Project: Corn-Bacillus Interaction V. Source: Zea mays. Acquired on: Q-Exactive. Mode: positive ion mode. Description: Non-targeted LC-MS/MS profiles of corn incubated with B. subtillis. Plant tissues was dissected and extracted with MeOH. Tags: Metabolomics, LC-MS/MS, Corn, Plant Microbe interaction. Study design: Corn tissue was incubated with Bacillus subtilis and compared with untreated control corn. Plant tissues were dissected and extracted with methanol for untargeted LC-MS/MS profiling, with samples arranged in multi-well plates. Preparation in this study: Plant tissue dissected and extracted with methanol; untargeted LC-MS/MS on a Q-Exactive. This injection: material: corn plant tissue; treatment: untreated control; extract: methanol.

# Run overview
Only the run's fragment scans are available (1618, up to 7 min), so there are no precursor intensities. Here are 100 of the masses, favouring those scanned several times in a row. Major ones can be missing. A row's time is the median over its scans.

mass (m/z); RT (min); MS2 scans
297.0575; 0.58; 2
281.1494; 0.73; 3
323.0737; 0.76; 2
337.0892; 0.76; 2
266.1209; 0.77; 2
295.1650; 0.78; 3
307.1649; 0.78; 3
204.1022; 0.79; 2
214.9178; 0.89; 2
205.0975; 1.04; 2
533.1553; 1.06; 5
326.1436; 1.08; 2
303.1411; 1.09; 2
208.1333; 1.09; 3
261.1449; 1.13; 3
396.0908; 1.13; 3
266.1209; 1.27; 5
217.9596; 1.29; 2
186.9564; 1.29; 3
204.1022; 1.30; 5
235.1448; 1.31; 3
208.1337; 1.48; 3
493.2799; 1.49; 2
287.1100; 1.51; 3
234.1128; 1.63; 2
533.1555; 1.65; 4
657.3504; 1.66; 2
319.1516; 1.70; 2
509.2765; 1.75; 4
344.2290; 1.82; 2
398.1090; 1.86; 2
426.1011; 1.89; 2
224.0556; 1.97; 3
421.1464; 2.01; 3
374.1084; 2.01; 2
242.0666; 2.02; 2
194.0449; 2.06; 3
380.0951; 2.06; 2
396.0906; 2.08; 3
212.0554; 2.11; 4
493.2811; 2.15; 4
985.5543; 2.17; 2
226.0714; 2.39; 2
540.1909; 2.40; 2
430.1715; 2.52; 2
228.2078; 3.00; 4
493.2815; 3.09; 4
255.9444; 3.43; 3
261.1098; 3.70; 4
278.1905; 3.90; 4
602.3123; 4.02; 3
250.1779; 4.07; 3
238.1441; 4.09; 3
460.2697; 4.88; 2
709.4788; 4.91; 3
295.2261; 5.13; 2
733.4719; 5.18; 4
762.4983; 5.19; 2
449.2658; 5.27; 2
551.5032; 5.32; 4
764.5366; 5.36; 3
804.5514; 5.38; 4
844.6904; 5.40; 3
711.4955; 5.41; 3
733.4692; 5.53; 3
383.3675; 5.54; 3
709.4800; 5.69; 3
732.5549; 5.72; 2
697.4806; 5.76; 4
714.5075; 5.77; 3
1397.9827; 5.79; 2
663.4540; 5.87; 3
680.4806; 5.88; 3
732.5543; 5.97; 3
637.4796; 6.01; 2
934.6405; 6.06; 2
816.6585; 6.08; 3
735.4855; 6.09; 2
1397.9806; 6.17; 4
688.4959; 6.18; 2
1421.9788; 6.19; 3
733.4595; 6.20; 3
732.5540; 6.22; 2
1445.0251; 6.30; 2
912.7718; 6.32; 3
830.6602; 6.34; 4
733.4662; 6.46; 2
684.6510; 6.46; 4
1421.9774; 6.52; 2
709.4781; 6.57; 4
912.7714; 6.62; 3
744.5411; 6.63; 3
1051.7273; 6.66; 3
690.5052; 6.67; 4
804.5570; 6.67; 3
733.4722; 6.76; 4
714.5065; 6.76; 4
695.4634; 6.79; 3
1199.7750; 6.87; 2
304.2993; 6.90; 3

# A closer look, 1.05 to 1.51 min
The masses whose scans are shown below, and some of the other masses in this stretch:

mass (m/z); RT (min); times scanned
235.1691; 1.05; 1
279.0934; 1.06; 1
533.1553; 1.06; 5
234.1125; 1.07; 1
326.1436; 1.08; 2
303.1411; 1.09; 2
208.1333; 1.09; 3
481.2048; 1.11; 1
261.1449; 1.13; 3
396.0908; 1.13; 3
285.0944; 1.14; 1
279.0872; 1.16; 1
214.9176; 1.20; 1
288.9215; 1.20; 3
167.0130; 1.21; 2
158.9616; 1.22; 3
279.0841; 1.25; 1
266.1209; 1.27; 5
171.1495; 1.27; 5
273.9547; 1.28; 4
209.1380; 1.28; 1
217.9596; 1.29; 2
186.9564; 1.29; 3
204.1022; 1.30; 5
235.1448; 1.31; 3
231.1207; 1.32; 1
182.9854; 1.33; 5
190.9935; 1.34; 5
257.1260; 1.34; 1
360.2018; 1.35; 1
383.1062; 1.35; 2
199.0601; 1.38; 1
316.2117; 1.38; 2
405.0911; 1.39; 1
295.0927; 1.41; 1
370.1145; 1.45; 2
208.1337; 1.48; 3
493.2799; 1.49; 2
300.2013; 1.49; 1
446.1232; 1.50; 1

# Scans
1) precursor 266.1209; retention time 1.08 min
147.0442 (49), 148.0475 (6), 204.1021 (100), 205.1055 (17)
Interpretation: Fragments: 204.1021 C12H14NO2+, 147.0442 C9H7O2+. Likely formula C14H20NO2S ([M]+, ion C14H20NO2S+). Confidence 0.87.
Candidates for C14H20NO2S [M]+, with the chance of each:
- C[S+](C)CCCNC(=O)C=Cc1ccc(O)cc1 (in silico): 0.24
- something else: 0.76

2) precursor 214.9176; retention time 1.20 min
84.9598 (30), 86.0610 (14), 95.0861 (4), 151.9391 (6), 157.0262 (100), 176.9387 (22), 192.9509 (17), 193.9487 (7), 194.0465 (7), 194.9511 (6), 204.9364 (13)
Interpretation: Likely inorganic or metal-containing ion. Confidence 0.80.

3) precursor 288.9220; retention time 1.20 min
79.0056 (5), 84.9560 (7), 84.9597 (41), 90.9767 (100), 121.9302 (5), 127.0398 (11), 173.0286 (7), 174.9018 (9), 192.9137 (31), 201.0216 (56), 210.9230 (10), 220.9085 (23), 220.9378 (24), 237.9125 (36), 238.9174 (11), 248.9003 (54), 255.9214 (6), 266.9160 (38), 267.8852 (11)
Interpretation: Likely inorganic or metal-containing ion. Confidence 0.80.

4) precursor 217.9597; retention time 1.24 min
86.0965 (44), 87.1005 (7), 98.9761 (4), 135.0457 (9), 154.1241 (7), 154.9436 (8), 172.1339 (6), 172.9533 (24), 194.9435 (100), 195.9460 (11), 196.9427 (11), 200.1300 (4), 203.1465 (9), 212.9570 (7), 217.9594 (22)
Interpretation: Likely inorganic or metal-containing ion. Confidence 0.80.

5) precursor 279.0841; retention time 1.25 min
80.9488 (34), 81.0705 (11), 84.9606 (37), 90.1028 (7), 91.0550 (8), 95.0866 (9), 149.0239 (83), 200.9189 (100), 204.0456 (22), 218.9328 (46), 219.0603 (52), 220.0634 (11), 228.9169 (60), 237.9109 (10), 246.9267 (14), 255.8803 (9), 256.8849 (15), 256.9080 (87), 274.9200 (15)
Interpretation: Fragments with one fitting formula: 91.0550 C7H7+, 90.1028 C3H12N3+, 81.0705 C6H9+.

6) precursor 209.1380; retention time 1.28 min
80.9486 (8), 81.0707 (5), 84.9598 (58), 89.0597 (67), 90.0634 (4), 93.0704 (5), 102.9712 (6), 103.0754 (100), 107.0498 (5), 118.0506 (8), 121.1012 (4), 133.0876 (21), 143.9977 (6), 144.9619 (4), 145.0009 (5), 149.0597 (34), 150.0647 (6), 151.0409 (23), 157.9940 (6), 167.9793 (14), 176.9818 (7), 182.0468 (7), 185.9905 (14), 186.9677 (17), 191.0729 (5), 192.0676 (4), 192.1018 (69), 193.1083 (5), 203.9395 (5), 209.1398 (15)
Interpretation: Fragment formulas: 103.0754 C5H11O2+, 89.0597 C4H9O2+, 81.0707 C6H9+. Tentatively COCCOCCOCCOCCO (C9H20O5, [M+H]+). Much of the strong signal is not assigned to this ion.

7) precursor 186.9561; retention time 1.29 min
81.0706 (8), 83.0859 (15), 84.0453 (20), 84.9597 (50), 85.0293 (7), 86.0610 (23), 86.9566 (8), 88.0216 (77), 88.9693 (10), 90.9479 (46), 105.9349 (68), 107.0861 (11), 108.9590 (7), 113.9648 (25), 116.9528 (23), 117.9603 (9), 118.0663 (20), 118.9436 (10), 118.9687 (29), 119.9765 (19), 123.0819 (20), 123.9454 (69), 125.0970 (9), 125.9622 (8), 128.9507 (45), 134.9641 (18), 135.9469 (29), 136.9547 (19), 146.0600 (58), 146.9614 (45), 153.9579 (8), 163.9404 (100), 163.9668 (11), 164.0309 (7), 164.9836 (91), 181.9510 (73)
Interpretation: Likely inorganic or metal-containing ion. Confidence 0.80.

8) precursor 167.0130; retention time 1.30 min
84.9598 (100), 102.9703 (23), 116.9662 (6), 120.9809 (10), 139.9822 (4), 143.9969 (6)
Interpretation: Likely inorganic or metal-containing ion. Confidence 0.80.

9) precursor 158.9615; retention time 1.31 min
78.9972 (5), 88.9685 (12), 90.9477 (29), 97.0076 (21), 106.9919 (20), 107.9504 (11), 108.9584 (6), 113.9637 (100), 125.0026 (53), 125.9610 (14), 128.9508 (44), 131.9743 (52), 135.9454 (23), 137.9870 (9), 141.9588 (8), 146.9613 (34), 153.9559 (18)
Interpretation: Likely salt cluster ion. Confidence 0.80.

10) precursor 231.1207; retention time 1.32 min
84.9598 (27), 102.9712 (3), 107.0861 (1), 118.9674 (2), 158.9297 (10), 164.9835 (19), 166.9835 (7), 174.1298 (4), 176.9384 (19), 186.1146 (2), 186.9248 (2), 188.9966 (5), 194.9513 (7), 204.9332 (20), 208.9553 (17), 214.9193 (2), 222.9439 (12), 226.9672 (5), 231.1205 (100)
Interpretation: Elutes with scan 6, and together they fit one molecule, C9H20O5, as [M+H]+ there and [M+Na]+ here. The ion is then C9H20NaO5+.

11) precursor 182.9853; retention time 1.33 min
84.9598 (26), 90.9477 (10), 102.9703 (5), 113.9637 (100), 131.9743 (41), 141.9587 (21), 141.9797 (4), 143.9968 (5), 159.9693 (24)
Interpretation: Likely inorganic or metal-containing ion. Confidence 0.80.

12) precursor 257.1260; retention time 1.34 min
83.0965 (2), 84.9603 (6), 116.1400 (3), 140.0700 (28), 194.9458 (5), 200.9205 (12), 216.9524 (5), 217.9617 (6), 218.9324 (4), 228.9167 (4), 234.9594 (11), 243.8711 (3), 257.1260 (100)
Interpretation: Composition C13H18N2NaO2+; not identified further. Another ion of the same compound would help confirm this.

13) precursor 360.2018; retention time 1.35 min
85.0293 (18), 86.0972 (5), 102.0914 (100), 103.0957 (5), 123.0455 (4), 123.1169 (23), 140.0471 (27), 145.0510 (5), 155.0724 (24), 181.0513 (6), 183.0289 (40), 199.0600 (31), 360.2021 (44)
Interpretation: Tentative composition C17H30NO7+. A better scan would help confirm this. Confidence 0.79.

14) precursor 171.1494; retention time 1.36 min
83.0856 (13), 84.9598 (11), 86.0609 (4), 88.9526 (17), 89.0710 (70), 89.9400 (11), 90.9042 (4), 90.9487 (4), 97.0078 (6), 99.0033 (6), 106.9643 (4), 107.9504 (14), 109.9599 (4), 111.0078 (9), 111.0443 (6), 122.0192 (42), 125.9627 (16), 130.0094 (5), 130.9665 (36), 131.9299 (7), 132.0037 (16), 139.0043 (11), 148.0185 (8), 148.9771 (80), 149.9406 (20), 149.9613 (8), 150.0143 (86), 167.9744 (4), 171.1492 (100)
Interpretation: Tentative composition C9H19N2O+. A better scan would help confirm this. Much of the strong signal is not assigned to this ion.

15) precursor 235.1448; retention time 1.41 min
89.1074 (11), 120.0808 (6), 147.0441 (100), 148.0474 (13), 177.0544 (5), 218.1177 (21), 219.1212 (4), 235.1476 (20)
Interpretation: Assigned ions: 218.1177 C13H16NO2+, 147.0441 C9H7O2+, 89.1074 C4H13N2+. [M+H]+ of C13H18N2O2. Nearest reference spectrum Coumaroyl putrescin, NCCCCNC(=O)C=Cc1ccc(O)cc1; the fit is partial, so an isomer is as likely. (Phenylpropanoids and polyketides / Cinnamic acids and derivatives)

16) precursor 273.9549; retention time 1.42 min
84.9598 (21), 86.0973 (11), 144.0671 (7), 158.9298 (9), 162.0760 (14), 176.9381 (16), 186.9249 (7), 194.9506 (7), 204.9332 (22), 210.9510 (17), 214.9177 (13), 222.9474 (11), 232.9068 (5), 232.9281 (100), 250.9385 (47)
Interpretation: Likely inorganic or metal-containing ion. Confidence 0.80.

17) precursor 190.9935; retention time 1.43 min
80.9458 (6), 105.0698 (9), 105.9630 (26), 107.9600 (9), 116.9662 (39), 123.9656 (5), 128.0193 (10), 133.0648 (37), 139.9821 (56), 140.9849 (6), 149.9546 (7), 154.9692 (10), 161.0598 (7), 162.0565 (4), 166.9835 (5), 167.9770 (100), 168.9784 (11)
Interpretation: Likely inorganic or metal-containing ion. Confidence 0.80.

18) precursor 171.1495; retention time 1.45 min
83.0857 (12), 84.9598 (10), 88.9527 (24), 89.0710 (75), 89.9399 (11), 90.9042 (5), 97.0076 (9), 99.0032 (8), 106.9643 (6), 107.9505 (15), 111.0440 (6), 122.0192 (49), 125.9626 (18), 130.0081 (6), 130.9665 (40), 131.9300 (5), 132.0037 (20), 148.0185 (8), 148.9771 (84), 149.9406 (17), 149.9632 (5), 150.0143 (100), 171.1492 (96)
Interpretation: Tentative composition C9H19N2O+. A better scan would help confirm this. Much of the strong signal is not assigned to this ion.

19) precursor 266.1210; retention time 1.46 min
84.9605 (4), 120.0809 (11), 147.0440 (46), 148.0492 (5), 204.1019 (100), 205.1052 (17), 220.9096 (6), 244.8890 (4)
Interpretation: Fragment formulas: 204.1019 C12H14NO2+, 147.0440 C9H7O2+, 120.0809 C8H10N+. Likely formula C14H20NO2S ([M]+, ion C14H20NO2S+). Confidence 0.85.
Candidates for C14H20NO2S [M]+, with the chance of each:
- C[S+](C)CCCNC(=O)C=Cc1ccc(O)cc1 (in silico): 0.24
- something else: 0.76

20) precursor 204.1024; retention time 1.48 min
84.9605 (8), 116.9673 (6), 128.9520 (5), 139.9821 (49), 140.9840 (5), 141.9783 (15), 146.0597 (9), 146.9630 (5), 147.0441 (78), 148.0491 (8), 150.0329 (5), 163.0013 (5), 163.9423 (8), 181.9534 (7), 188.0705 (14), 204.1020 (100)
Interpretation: Fragment formulas: 188.0705 C11H10NO2+, 147.0441 C9H7O2+, 146.0597 C9H8NO+. Likely formula C12H13NO2 ([M+H]+, ion C12H14NO2+). Confidence 0.80.
Candidates, with the chance of each:
- N-cyclopropyl-3-(4-hydroxyphenyl)prop-2-enamide, O=C(C=Cc1ccc(O)cc1)NC1CC1 as [M+H]+: 0.46
- 3-(4-hydroxyphenyl)-N-prop-2-enylprop-2-enamide, C=CCNC(=O)C=Cc1ccc(O)cc1 as [M+H]+: 0.04
- 3-(4-hydroxyphenyl)-N-[(2R)-2-hydroxypropyl]prop-2-enamide, CC(O)CNC(=O)C=Cc1ccc(O)cc1 as [M+H-H2O]+: 0.04
- something else: 0.46

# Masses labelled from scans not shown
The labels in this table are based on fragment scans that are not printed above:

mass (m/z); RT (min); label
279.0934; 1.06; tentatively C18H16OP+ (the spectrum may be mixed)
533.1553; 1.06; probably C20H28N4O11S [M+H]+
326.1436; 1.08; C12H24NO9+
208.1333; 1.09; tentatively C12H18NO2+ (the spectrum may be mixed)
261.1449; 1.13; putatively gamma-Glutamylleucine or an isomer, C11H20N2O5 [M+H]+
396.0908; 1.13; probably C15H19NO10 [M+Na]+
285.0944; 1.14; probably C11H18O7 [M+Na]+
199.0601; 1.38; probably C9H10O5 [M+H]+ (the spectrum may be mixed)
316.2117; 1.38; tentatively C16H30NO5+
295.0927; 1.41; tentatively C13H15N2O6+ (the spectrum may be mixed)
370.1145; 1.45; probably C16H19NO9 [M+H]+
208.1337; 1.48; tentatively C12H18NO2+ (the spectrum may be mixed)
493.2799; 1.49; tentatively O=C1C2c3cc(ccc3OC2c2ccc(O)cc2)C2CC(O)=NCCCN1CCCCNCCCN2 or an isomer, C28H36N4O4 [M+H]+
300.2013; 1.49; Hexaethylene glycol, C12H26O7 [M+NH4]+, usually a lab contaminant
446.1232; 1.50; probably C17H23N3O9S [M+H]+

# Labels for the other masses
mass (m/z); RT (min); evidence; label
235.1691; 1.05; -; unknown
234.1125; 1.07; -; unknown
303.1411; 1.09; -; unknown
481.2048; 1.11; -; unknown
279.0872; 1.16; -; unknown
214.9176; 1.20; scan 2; probably an inorganic or metal-containing ion
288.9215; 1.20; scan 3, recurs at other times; probably an inorganic or metal-containing ion (perhaps background, or a peak's tail)
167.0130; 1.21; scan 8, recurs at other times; probably an inorganic or metal-containing ion (perhaps background, or a peak's tail)
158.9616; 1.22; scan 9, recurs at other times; probably a salt cluster ion (perhaps background, or a peak's tail)
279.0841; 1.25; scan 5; unknown
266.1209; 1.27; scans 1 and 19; probably C14H20NO2S [M]+
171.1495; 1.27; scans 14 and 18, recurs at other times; tentatively C9H19N2O+ (the spectrum may be mixed) (perhaps background, or a peak's tail)
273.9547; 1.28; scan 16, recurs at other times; probably an inorganic or metal-containing ion (perhaps background, or a peak's tail)
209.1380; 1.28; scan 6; tentatively COCCOCCOCCOCCO, C9H20O5 [M+H]+ (the spectrum may be mixed), usually a lab contaminant
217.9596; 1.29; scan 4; probably an inorganic or metal-containing ion
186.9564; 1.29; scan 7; probably an inorganic or metal-containing ion
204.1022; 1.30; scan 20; probably C12H13NO2 [M+H]+
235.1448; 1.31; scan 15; tentatively Coumaroyl putrescin or an isomer, C13H18N2O2 [M+H]+
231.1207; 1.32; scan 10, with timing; probably [M+Na]+ of the molecule that gives 209.1380 (tentatively COCCOCCOCCOCCO), usually a lab contaminant
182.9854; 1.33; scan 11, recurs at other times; probably an inorganic or metal-containing ion (perhaps background, or a peak's tail)
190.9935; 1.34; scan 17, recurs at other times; probably an inorganic or metal-containing ion (perhaps background, or a peak's tail)
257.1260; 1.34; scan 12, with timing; probably [M+Na]+ of the molecule that gives 235.1448 (tentatively Coumaroyl putrescin or an isomer)
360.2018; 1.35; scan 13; tentatively C17H30NO7+
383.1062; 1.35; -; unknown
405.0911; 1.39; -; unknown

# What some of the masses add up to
- At 1.28 min, 2 masses probably come from one molecule, tentatively COCCOCCOCCOCCO (C9H20O5), usually a lab contaminant: 209.1380 [M+H]+ and 231.1207 [M+Na]+.
- At 1.31 min, 2 masses probably come from one molecule, tentatively Coumaroyl putrescin or an isomer (C13H18N2O2): 235.1448 [M+H]+ and 257.1260 [M+Na]+.